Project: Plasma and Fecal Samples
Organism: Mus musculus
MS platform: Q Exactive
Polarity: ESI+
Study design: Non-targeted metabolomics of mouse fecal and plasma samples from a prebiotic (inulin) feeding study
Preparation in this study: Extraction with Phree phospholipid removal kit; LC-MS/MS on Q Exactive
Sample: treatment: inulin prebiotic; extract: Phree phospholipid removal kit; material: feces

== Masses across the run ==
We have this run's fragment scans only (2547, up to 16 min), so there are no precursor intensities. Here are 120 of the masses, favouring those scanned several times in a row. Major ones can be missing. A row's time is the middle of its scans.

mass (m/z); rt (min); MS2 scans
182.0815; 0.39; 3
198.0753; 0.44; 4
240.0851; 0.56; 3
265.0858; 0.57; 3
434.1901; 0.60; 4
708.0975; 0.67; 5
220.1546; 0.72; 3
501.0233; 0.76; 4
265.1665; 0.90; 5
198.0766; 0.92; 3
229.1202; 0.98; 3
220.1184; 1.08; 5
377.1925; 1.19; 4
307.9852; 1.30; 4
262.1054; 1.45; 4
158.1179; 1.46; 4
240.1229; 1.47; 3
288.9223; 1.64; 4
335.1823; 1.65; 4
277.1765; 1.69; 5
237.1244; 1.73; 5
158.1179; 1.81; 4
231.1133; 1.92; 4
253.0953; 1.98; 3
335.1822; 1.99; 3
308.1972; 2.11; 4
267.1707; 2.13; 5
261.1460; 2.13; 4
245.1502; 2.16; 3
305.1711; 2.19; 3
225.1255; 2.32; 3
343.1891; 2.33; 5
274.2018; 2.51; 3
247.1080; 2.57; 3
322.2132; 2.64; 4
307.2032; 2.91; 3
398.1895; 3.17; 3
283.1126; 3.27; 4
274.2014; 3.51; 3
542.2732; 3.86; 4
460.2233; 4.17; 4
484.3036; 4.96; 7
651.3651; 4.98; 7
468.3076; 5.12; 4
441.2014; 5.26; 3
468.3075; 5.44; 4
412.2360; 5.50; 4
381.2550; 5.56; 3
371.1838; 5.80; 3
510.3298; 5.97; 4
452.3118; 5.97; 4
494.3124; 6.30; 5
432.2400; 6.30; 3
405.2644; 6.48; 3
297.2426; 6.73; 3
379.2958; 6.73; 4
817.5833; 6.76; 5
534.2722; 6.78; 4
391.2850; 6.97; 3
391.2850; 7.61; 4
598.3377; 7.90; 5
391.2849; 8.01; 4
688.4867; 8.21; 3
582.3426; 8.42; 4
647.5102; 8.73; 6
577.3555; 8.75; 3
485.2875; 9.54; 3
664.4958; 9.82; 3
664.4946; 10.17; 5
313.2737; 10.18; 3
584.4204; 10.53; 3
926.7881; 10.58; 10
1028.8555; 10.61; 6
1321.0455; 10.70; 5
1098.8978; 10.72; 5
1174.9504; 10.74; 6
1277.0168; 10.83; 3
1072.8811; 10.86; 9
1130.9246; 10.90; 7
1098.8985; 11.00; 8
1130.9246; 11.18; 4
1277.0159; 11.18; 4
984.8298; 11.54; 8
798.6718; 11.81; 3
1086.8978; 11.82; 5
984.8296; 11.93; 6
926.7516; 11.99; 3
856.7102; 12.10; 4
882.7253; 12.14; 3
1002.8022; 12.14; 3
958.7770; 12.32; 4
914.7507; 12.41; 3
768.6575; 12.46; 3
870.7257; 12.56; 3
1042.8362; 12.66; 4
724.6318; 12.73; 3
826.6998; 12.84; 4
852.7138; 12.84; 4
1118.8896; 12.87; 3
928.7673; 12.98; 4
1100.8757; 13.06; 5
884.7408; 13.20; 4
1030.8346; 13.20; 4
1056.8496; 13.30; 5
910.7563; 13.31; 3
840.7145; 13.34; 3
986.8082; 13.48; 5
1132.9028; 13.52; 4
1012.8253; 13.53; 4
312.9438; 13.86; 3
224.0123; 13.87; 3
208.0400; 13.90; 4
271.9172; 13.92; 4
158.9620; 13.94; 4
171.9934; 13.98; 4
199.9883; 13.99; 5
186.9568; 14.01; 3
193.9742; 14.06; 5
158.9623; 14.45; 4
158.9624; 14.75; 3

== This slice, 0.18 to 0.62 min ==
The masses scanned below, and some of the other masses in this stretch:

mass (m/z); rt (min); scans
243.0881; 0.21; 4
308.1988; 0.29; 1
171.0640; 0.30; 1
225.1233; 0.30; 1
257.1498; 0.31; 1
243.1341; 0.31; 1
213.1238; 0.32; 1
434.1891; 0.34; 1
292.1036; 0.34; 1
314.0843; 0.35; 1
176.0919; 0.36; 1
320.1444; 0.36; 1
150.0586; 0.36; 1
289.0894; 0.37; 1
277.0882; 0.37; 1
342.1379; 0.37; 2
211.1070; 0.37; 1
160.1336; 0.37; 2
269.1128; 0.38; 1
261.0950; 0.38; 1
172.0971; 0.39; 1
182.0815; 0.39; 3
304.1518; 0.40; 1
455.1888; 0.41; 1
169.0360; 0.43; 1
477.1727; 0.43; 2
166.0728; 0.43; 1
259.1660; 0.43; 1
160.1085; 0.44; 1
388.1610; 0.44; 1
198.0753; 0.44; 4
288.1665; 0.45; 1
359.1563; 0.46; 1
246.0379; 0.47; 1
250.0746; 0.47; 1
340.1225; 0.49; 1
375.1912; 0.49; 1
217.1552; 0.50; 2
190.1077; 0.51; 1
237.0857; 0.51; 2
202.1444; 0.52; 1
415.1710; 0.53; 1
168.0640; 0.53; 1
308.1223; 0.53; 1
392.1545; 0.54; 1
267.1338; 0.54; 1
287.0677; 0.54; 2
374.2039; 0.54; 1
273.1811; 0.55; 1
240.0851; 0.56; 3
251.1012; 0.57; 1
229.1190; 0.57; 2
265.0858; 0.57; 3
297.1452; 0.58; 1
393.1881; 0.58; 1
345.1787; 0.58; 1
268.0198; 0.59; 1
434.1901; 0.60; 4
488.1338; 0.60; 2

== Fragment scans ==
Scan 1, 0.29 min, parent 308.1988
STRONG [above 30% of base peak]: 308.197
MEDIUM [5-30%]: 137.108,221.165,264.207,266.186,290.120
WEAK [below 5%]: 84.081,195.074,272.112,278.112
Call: Ion C16H26N3O3+, likely [M+H]+ of C16H25N3O3; structure open. (p = 0.87). Class: Carboxylic acids and derivatives.
Possible structures for C16H25N3O3 [M+H]+ (probability):
- CC(=O)NC(CCCCNCCCc1cccnc1)C(=O)O (in silico) 0.15
- CC(=O)NC(CCCCN=c1cc(C)n(C)c(C)c1)C(=O)O (in silico) 0.03
- not listed 0.82
Fragment ions:
- 84.081: C5H10N+
- 137.108: C8H13N2+
- 221.165: C13H21N2O+ (loss of C3H5NO2)
- 264.207: C15H26N3O+ (loss of CO2)
- 266.186: C14H24N3O2+ (loss of C2H2O)
- 308.197: precursor

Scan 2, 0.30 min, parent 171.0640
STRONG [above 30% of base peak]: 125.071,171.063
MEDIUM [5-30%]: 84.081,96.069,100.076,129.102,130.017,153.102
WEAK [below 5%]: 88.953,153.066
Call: By mass alone: 125.071 C6H9N2O+. Formula: undetermined. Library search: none.

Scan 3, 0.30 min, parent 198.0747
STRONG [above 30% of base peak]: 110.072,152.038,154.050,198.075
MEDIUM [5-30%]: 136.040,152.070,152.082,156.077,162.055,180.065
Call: Tentative composition C7H13NNaO4+. This ion alone may not settle the call.

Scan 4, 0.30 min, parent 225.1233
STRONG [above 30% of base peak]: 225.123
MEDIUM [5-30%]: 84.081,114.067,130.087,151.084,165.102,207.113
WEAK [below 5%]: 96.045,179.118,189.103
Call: The ion is C11H17N2O3+. (p = 0.99).
Fragment ions:
- 84.081: C5H10N+
- 96.045: C5H6NO+
- 130.087: C6H12NO2+ (loss of C5H5NO)
- 165.102: C9H13N2O+ (loss of C2H4O2)
- 179.118: C10H15N2O+ (loss of CH2O2)
- 189.103: C11H13N2O+ (loss of 2 H2O)
- 207.113: C11H15N2O2+ (loss of H2O)
- 225.123: precursor

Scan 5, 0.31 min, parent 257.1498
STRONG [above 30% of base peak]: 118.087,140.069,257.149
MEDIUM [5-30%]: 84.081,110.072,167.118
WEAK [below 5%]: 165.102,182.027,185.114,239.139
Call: Tentative composition C12H21N2O4+. The call may need more than this one scan. (p = 0.60).
Fragment ions:
- 84.081: C5H10N+
- 118.087: C5H12NO2+
- 165.102: C9H13N2O+ (loss of C3H8O3)
- 167.118: C9H15N2O+ (loss of C3H6O3)
- 239.139: C12H19N2O3+ (loss of H2O)
- 257.149: precursor

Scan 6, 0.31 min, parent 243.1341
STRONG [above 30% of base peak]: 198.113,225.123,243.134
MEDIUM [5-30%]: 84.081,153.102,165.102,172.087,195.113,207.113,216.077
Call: Tentative composition C11H19N2O4+. (p = 0.84).
Fragment ions:
- 84.081: C5H10N+
- 153.102: C8H13N2O+ (loss of C3H6O3)
- 165.102: C9H13N2O+ (loss of C2H6O3)
- 195.113: C10H15N2O2+ (loss of CH4O2)
- 198.113: C10H16NO3+ (loss of CH3NO)
- 207.113: C11H15N2O2+ (loss of 2 H2O)
- 225.123: C11H17N2O3+ (loss of H2O)
- 243.134: precursor

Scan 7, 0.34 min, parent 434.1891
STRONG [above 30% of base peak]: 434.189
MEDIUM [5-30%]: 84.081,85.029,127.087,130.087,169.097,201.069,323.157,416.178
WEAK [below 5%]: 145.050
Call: Precursor loses H2O to 416.178. By mass alone: 130.087 C6H12NO2+, 127.087 C6H11N2O+, 85.029 C4H5O2+, 84.081 C5H10N+. Often a marker: 84.081 (lysine or pipecolate immonium); isomers are possible. Tentative formulas, best first: C22H26F2N3O4+, score 0.21. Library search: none.

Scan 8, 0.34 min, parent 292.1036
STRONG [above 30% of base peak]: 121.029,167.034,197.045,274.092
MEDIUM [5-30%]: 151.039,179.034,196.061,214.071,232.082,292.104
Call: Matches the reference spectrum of N-acetylneuraminate. Formula C11H19NO9, ion [M+H-H2O]+, structure CC(O)=NC1C(O)CC(O)(C(=O)O)OC1C(O)C(O)CO. A positional isomer or stereoisomer could give the same spectrum. Class: Organic oxygen compounds / Organooxygen compounds.
Fragment ions:
- 121.029: C7H5O2+
- 151.039: C8H7O3+
- 167.034: C8H7O4+
- 179.034: C9H7O4+
- 196.061: C9H10NO4+
- 197.045: C9H9O5+
- 214.071: C9H12NO5+ (loss of C2H6O3)
- 232.082: C9H14NO6+ (loss of C2H4O2)
- 274.092: C11H16NO7+ (loss of H2O)
- 292.104: precursor

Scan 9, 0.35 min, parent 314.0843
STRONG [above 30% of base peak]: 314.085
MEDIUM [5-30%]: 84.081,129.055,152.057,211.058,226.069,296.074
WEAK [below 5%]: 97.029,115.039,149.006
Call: Tentative composition C11H17NNaO8+. This ion alone may not settle the call. (p = 0.78).
Fragment ions:
- 84.081: C5H10N+
- 97.029: C5H5O2+
- 115.039: C5H7O3+
- 129.055: C6H9O3+
- 211.058: C8H12NaO5+
- 226.069: C8H13NNaO5+ (loss of C3H4O3)
- 296.074: C11H15NNaO7+ (loss of H2O)
- 314.085: precursor

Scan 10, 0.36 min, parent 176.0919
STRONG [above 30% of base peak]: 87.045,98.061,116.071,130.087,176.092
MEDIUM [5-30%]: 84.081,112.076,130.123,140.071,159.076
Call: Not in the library, but it fragments like N-butyrylglycine (CCCC(=O)NCC(=O)O) offset by +30.0106 = +CH2O. (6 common, 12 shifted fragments) Ion C7H14NO4+, neutral C7H13NO4. Treat the relationship as a lead only.
Fragment ions:
- 84.081: C5H10N+ (loss of C2H4O4)
- 87.045: C4H7O2+ (loss of C3H7NO2)
- 98.061: C5H8NO+ (loss of C2H6O3)
- 112.076: C6H10NO+ (loss of CH2O2 + H2O)
- 116.071: C5H10NO2+ (loss of C2H4O2)
- 130.087: C6H12NO2+ (loss of CH2O2)
- 140.071: C7H10NO2+ (loss of 2 H2O)
- 176.092: precursor

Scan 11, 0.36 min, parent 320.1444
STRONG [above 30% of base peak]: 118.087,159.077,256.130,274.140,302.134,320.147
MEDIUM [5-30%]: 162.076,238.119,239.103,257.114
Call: Ion C12H22N3O7+, likely [M+H]+ of C12H21N3O7; structure open. (p = 0.90). Class: Carboxylic acids and derivatives.
Fragment ions:
- 118.087: C5H12NO2+
- 159.077: C6H11N2O3+
- 162.076: C6H12NO4+
- 238.119: C11H16N3O3+
- 239.103: C11H15N2O4+
- 256.130: C11H18N3O4+ (loss of CH2O2 + H2O)
- 257.114: C11H17N2O5+ (loss of CH5NO2)
- 274.140: C11H20N3O5+ (loss of CH2O2)
- 302.134: C12H20N3O6+ (loss of H2O)
- 320.147: precursor

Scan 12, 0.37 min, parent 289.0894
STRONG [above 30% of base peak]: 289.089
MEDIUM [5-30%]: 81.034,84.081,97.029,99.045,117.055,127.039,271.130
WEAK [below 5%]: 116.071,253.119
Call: By mass alone: 127.039 C6H7O3+, 117.055 C5H9O3+, 116.071 C5H10NO2+, 99.045 C5H7O2+, 97.029 C5H5O2+, 84.081 C5H10N+, 81.034 C5H5O+. Often a marker: 84.081 (lysine or pipecolate immonium); isomers are possible. Formula: undetermined. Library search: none.

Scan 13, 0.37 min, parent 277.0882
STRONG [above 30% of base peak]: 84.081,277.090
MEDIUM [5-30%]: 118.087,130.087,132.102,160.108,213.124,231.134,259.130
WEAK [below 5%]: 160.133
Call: Formula: undetermined. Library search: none.

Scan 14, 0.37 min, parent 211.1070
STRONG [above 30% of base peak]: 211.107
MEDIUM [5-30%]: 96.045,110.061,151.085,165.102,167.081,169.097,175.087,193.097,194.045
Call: Precursor loses H2O to 193.097, C2H2O to 169.097, CH2O2 to 165.102, C2H4O2 to 151.085. By mass alone: 110.061 C6H8NO+, 96.045 C5H6NO+. Formula: undetermined. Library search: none.

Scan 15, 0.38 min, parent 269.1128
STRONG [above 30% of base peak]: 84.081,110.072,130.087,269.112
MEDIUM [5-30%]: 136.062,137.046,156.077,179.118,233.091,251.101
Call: Precursor loses 2 H2O to 233.091. By mass alone: 137.046 C5H5N4O+, 130.087 C6H12NO2+, 84.081 C5H10N+. Often a marker: 84.081 (lysine or pipecolate immonium); isomers are possible. Formula: undetermined. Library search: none.

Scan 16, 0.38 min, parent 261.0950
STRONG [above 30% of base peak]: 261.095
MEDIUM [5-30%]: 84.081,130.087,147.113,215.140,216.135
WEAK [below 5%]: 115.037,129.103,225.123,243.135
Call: Precursor loses C6H10O4 to 115.037. By mass alone: 130.087 C6H12NO2+, 129.103 C6H13N2O+, 84.081 C5H10N+. Often a marker: 84.081 (lysine or pipecolate immonium); isomers are possible. Formula: undetermined. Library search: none.

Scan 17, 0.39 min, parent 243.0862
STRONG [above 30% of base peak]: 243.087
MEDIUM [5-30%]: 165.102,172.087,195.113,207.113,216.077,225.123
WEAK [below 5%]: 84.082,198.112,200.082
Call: By mass alone: 172.087 C10H10N3+, 84.082 C5H10N+. Often a marker: 84.082 (lysine or pipecolate immonium); isomers are possible. Formula: undetermined. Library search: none.

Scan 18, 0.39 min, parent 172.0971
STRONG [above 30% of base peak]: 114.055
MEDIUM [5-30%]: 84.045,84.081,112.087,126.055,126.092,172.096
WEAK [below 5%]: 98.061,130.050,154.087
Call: Ion C8H14NO3+, likely [M+H]+ of C8H13NO3; structure open. (p = 0.95). Class: Carboxylic acids and derivatives.
Possible structures for C8H13NO3 [M+H]+ (probability):
- CC(=O)CC1CCC(C(=O)O)N1 (in silico) 0.15
- not listed 0.85
Fragment ions:
- 84.045: C4H6NO+ (loss of C4H8O2)
- 84.081: C5H10N+ (loss of C3H4O3)
- 114.055: C5H8NO2+ (loss of C3H6O)
- 126.055: C6H8NO2+ (loss of C2H6O)
- 126.092: C7H12NO+ (loss of CH2O2)
- 172.096: precursor

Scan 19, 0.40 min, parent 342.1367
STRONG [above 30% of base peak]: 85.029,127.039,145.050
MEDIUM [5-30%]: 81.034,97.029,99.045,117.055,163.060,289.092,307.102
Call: Tentative formulas, best first: C16H24NO5S+, score 0.69. Top candidate: [M+H]+ of C16H23NO5S. Under C16H24NO5S+: assigned ions: 307.102 C16H19O4S+, 163.060 C6H11O5+, 145.050 C6H9O4+, 127.039 C6H7O3+, 117.055 C5H9O3+, 99.045 C5H7O2+, 97.029 C5H5O2+, 85.029 C4H5O2+, 81.034 C5H5O+. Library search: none.

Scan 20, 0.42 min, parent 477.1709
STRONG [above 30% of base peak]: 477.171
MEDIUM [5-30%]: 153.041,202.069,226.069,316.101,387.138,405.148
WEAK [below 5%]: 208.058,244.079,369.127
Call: Tentatively (G)(NAM)-None, CC(=O)NC1C(O)OC(CO)C(OC2OC(CO)C(O)C(O)C2N)C1OC(C)C(=O)O (C17H30N2O12, [M+Na]+). (p = 0.57). Class: Organooxygen compounds.
Possible structures for C17H30N2O12 [M+Na]+ (probability):
- (G)(NAM)-None, CC(=O)NC1C(O)OC(CO)C(OC2OC(CO)C(O)C(O)C2N)C1OC(C)C(=O)O 0.57
- (NAG)(MUR)-None, CC(=O)NC1C(OC2C(CO)OC(O)C(N)C2OC(C)C(=O)O)OC(CO)C(O)C1O 0.06
- CC(=O)NC(C=O)C(OC(=O)C(C)OC1C(N)C(O)OC(CO)C1O)C(O)C(O)CO 0.03
- not listed 0.34
Fragment ions:
- 202.069: C6H13NNaO5+
- 208.058: C8H11NNaO4+
- 226.069: C8H13NNaO5+
- 244.079: C8H15NNaO6+
- 316.101: C11H19NNaO8+
- 369.127: C14H22N2NaO8+
- 387.138: C14H24N2NaO9+ (loss of C3H6O3)
- 405.148: C14H26N2NaO10+ (loss of C3H4O2)
- 477.171: precursor

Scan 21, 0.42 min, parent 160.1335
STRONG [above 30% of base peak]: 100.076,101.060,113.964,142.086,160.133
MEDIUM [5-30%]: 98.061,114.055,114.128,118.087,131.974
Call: The ion is C8H18NO2+. (p = 1.00).
Fragment ions:
- 98.061: C5H8NO+
- 100.076: C5H10NO+ (loss of C3H8O)
- 101.060: C5H9O2+ (loss of C3H9N)
- 114.128: C7H16N+ (loss of CH2O2)
- 118.087: C5H12NO2+ (loss of C3H6)
- 160.133: precursor

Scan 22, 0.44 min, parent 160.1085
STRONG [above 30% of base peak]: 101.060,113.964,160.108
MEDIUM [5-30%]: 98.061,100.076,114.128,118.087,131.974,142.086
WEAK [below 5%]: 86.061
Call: Ion C6H14N3O2+, likely [M+H]+ of C6H13N3O2; structure open. (p = 0.95).
Possible structures for C6H13N3O2 [M+H]+ (probability):
- delta-guanidinovaleric acid, N=C(N)NCCCCC(=O)O 0.34
- not listed 0.66
Fragment ions:
- 86.061: C4H8NO+ (loss of C2H6N2O)
- 98.061: C5H8NO+ (loss of CH6N2O)
- 100.076: C5H10NO+ (loss of CH4N2O)
- 101.060: C5H9O2+ (loss of CH5N3)
- 118.087: C5H12NO2+ (loss of CH2N2)
- 160.108: precursor

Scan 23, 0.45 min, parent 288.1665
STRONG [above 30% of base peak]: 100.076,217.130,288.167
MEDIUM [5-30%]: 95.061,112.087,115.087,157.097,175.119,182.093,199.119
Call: Tentative composition C11H22N5O4+. (p = 0.64).
Fragment ions:
- 95.061: C5H7N2+
- 100.076: C5H10NO+
- 112.087: C5H10N3+
- 115.087: C5H11N2O+
- 157.097: C7H13N2O2+
- 175.119: C6H15N4O2+
- 182.093: C8H12N3O2+
- 199.119: C8H15N4O2+ (loss of C3H7NO2)
- 217.130: C8H17N4O3+ (loss of C3H5NO)
- 288.167: precursor

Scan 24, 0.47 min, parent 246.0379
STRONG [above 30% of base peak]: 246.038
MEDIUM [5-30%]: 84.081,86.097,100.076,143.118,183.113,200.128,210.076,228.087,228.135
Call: Formula: undetermined. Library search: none.

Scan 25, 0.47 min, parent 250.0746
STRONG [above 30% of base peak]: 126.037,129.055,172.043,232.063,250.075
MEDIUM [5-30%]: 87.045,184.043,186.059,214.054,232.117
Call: Ion C9H16NO5S+, likely [M+H]+ of C9H15NO5S; structure open. (p = 0.72).
Possible structures (probability):
- CSCC(=O)NC1C(O)OC(CO)C(O)C1O as [M+H-H2O]+ 0.16
- CN1C(=O)CSC1C1OC(CO)C(O)C1O as [M+H]+ 0.08
- not listed 0.76
Fragment ions:
- 87.045: C4H7O2+
- 126.037: C6H8NS+
- 129.055: C6H9O3+
- 172.043: C7H10NO2S+ (loss of C2H6O3)
- 184.043: C8H10NO2S+
- 186.059: C8H12NO2S+ (loss of CH2O2 + H2O)
- 214.054: C9H12NO3S+ (loss of 2 H2O)
- 232.063: C9H14NO4S+ (loss of H2O)
- 250.075: precursor

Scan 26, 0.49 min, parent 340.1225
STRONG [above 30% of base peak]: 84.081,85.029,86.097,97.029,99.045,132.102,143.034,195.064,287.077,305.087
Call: Tentative composition C12H22NO10+. (p = 0.88).
Fragment ions:
- 85.029: C4H5O2+
- 97.029: C5H5O2+
- 99.045: C5H7O2+
- 143.034: C6H7O4+
- 287.077: C12H15O8+ (loss of 2 H2O + NH3)
- 305.087: C12H17O9+ (loss of H2O + NH3)

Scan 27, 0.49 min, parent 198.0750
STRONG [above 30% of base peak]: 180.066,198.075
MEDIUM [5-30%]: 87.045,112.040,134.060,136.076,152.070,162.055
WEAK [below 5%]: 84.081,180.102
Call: Ion C9H12NO4+, likely [M+H]+ of C9H11NO4; structure open. (p = 0.75).
Fragment ions:
- 84.081: C5H10N+
- 87.045: C4H7O2+
- 112.040: C5H6NO2+ (loss of C4H6O2)
- 134.060: C8H8NO+ (loss of CH2O2 + H2O)
- 136.076: C8H10NO+ (loss of CH2O3)
- 162.055: C9H8NO2+ (loss of 2 H2O)
- 180.066: C9H10NO3+ (loss of H2O)
- 198.075: precursor

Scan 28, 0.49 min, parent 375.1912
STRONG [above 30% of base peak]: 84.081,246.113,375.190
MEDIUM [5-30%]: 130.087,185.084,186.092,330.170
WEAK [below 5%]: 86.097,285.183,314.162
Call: Precursor loses CH3NO to 330.170. Tentative formulas, best first: C20H27N2O5+, score 0.57. Top candidate: [M+H]+ of C20H26N2O5. Under C20H27N2O5+: fragments: 330.170 C19H24NO4+, 246.113 C14H16NO3+, 186.092 C12H12NO+, 130.087 C6H12NO2+, 86.097 C5H12N+, 84.081 C5H10N+. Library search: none.

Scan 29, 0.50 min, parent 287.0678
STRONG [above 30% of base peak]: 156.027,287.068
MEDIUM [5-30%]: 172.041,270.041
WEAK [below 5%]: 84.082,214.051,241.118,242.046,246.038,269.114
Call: [M+Na]+ of C9H16N2O5S, probably CSCCC(NC(=O)CC(N)C(=O)O)C(=O)O. (p = 0.73).
Possible structures for C9H16N2O5S [M+Na]+ (probability):
- CSCCC(NC(=O)CC(N)C(=O)O)C(=O)O 0.73
- not listed 0.27
Fragment ions:
- 84.082: C5H10N+
- 156.027: C4H7NNaO4+
- 172.041: C5H11NNaO2S+
- 214.051: C7H13NNaO3S+ (loss of C2H3NO2)
- 242.046: C8H13NNaO4S+ (loss of CH3NO)
- 270.041: C9H13NNaO5S+ (loss of NH3)
- 287.068: precursor

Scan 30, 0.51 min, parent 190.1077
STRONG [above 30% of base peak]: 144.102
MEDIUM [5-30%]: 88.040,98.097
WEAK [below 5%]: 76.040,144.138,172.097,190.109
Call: The ion is C8H16NO4+. (p = 1.00). Class: Carboxylic acids and derivatives.
Fragment ions:
- 88.040: C3H6NO2+
- 98.097: C6H12N+ (loss of C2H4O4)
- 144.102: C7H14NO2+ (loss of CH2O2)
- 190.109: precursor

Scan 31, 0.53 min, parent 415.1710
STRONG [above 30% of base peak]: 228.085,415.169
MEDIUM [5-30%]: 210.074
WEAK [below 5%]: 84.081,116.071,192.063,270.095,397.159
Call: Ion C16H28N2NaO9+, likely [M+Na]+ of C16H28N2O9; structure open. (p = 0.96). Class: Organooxygen compounds.
Possible structures for C16H28N2O9 [M+Na]+ (probability):
- alpha-FucpNAc-(1->3)-FucpNAc, CC(=O)NC1C(OC2C(O)C(C)OC(O)C2NC(C)=O)OC(C)C(O)C1O 0.24
- CC(=O)NC1C(C)OC(OC2C(O)C(O)OC(C)C2NC(C)=O)C(O)C1O 0.07
- CC(=O)NC1CC(O)C(CO)OC1OC1C(CO)OCC(NC(C)=O)C1O 0.03
- not listed 0.66
Fragment ions:
- 84.081: C5H10N+
- 210.074: C8H13NNaO4+
- 228.085: C8H15NNaO5+
- 397.159: C16H26N2NaO8+ (loss of H2O)
- 415.169: precursor

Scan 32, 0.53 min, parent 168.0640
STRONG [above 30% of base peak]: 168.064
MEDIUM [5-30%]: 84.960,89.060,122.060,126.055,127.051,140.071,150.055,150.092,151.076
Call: By mass alone: 140.071 C7H10NO2+, 127.051 C5H7N2O2+, 126.055 C6H8NO2+, 122.060 C7H8NO+, 89.060 C4H9O2+. Often a marker: 89.060 (polyethylene glycol unit); isomers are possible. Formula: undetermined. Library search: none.

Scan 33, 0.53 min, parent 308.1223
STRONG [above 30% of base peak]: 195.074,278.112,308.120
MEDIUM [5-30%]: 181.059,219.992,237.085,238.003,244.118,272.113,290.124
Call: Precursor loses CH2O to 278.112. Formula: undetermined. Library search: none.

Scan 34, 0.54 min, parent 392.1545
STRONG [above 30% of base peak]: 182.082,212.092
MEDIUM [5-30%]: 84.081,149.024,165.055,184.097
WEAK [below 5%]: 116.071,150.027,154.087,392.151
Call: Tentative composition C16H26NO10+. (p = 0.54).
Fragment ions:
- 84.081: C5H10N+
- 149.024: C8H5O3+
- 154.087: C8H12NO2+
- 165.055: C9H9O3+
- 182.082: C9H12NO3+
- 184.097: C9H14NO3+
- 212.092: C10H14NO4+

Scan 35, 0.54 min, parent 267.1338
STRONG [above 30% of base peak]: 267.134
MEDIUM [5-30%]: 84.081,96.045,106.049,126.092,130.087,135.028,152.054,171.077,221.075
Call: The ion is C13H19N2O4+. (p = 0.91). Class: Carboxylic acids and derivatives. A better scan would help confirm this.
Possible structures for C13H18N2O4 [M+H]+ (probability):
- CC(=O)NC(CCCCn1ccc(=O)cc1)C(=O)O (in silico) 0.10
- CC(=O)NC(CCCC[n+]1cccc(O)c1)C(=O)[O-] (in silico) 0.03
- not listed 0.87
Fragment ions:
- 84.081: C5H10N+
- 96.045: C5H6NO+
- 126.092: C7H12NO+
- 130.087: C6H12NO2+
- 171.077: C7H11N2O3+ (loss of C6H8O)
- 267.134: precursor

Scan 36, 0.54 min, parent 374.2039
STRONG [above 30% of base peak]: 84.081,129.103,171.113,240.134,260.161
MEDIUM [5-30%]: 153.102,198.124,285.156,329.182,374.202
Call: Ion C15H28N5O6+, likely [M+H]+ of C15H27N5O6; structure open. (p = 0.97).
Fragment ions:
- 84.081: C5H10N+
- 129.103: C6H13N2O+
- 153.102: C8H13N2O+
- 171.113: C8H15N2O2+
- 198.124: C9H16N3O2+
- 240.134: C11H18N3O3+
- 260.161: C11H22N3O4+
- 285.156: C12H21N4O4+ (loss of C3H7NO2)
- 329.182: C14H25N4O5+ (loss of CH3NO)
- 374.202: precursor

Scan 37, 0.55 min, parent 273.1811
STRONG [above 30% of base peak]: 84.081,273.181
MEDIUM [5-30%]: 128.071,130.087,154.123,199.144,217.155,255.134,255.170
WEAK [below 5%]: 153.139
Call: Ion C13H25N2O4+, likely [M+H]+ of C13H24N2O4; structure open. (p = 0.89). Class: Carboxylic acids and derivatives.
Possible structures for C13H24N2O4 [M+H]+ (probability):
- CCCC(=O)NCCCCC(NC(=O)CC)C(=O)O (in silico) 0.13
- CCCC(=O)NC(CCCCNC(=O)CC)C(=O)O (in silico) 0.05
- not listed 0.82
Fragment ions:
- 84.081: C5H10N+
- 128.071: C6H10NO2+
- 130.087: C6H12NO2+
- 153.139: C9H17N2+
- 154.123: C9H16NO+
- 199.144: C10H19N2O2+ (loss of C3H6O2)
- 217.155: C10H21N2O3+ (loss of C3H4O)
- 255.170: C13H23N2O3+ (loss of H2O)
- 273.181: precursor

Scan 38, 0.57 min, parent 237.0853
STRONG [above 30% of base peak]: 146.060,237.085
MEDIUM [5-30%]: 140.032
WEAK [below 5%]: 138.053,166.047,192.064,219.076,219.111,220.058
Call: Ion C9H14N2NaO4+, likely [M+Na]+ of C9H14N2O4; structure open. (p = 0.99). Class: Carboxylic acids and derivatives.
Possible structures for C9H14N2O4 [M+Na]+ (probability):
- NC(=O)CCC(=O)N1CCCC1C(=O)O (in silico) 0.12
- not listed 0.88
Fragment ions:
- 138.053: C5H9NNaO2+ (loss of C4H5NO2)
- 140.032: C4H7NNaO3+ (loss of C5H7NO)
- 146.060: C9H8NO+
- 220.058: C9H11NNaO4+ (loss of NH3)
- 237.085: precursor

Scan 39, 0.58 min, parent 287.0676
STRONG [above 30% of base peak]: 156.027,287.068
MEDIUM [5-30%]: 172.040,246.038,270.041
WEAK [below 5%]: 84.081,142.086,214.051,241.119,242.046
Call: [M+Na]+ of C9H16N2O5S, probably CSCCC(NC(=O)CC(N)C(=O)O)C(=O)O. (p = 0.73).
Possible structures for C9H16N2O5S [M+Na]+ (probability):
- CSCCC(NC(=O)CC(N)C(=O)O)C(=O)O 0.73
- not listed 0.27
Fragment ions:
- 84.081: C5H10N+
- 142.086: C7H12NO2+
- 156.027: C4H7NNaO4+
- 172.040: C5H11NNaO2S+
- 214.051: C7H13NNaO3S+ (loss of C2H3NO2)
- 242.046: C8H13NNaO4S+ (loss of CH3NO)
- 270.041: C9H13NNaO5S+ (loss of NH3)
- 287.068: precursor

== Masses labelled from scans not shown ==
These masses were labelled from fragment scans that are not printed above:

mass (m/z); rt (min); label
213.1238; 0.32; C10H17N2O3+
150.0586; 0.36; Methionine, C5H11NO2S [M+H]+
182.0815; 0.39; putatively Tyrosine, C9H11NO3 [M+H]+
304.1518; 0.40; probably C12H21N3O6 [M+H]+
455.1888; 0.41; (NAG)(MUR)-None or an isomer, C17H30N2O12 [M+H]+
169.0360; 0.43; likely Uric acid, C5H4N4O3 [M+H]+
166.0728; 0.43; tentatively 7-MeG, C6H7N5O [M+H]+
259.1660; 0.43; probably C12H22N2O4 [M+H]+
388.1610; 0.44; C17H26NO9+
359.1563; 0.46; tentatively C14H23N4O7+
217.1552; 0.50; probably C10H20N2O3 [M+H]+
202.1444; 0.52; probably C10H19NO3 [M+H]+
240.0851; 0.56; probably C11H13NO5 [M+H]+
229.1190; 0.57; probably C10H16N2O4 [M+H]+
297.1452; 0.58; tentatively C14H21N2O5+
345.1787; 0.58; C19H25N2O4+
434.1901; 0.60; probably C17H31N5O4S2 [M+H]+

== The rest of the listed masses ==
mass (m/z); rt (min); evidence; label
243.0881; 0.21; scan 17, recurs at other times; unknown (perhaps background, or a peak's tail)
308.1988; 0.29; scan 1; probably C16H25N3O3 [M+H]+
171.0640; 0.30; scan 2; unknown
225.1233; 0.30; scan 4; C11H17N2O3+
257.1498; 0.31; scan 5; tentatively C12H21N2O4+
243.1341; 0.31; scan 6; tentatively C11H19N2O4+
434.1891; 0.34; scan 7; unknown
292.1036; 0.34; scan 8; putatively N-acetylneuraminate, C11H19NO9 [M+H-H2O]+
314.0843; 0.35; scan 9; tentatively C11H17NNaO8+
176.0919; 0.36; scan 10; C7H14NO4+
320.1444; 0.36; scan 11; probably C12H21N3O7 [M+H]+
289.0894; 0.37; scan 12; unknown
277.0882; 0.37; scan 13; unknown
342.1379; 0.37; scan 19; unknown
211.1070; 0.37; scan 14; unknown
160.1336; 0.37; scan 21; C8H18NO2+
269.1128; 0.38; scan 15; unknown
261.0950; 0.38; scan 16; unknown
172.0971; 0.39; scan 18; probably C8H13NO3 [M+H]+
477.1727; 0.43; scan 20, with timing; tentatively (G)(NAM)-None, C17H30N2O12 [M+Na]+, though it may just be [M+Na]+ of the molecule that gives 455.1888 ((NAG)(MUR)-None or an isomer)
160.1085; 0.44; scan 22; probably C6H13N3O2 [M+H]+
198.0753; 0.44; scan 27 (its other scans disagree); probably C9H11NO4 [M+H]+
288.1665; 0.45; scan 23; tentatively C11H22N5O4+
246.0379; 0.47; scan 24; unknown
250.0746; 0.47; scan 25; probably C9H15NO5S [M+H]+
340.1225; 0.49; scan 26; tentatively C12H22NO10+
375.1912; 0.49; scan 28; unknown
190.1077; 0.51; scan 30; C8H16NO4+
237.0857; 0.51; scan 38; probably C9H14N2O4 [M+Na]+
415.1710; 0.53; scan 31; probably C16H28N2O9 [M+Na]+
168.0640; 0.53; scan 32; unknown
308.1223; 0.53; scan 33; unknown
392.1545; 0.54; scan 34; tentatively C16H26NO10+
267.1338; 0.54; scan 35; probably C13H19N2O4+
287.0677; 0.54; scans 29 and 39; likely CSCCC(NC(=O)CC(N)C(=O)O)C(=O)O, C9H16N2O5S [M+Na]+
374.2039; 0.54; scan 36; probably C15H27N5O6 [M+H]+
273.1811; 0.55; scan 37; probably C13H24N2O4 [M+H]+
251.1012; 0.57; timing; probably [M+Na]+ of the molecule that gives 229.1190 (C10H16N2O4)
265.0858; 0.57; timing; probably [M+H]+ of the molecule that gives 287.0677 (likely CSCCC(NC(=O)CC(N)C(=O)O)C(=O)O)
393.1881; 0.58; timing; probably [M+H]+ of the molecule that gives 415.1710 (C16H28N2O9)
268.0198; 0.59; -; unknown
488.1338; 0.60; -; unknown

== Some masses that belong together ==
- At 0.53 min, 2 masses probably come from one molecule, C16H28N2O9: 415.1710 [M+Na]+ and 393.1881 [M+H]+.
- At 0.54 min, 2 masses probably come from one molecule, likely CSCCC(NC(=O)CC(N)C(=O)O)C(=O)O (C9H16N2O5S): 287.0677 [M+Na]+ and 265.0858 [M+H]+.
- At 0.57 min, 2 masses probably come from one molecule, C10H16N2O4: 229.1190 [M+H]+ and 251.1012 [M+Na]+.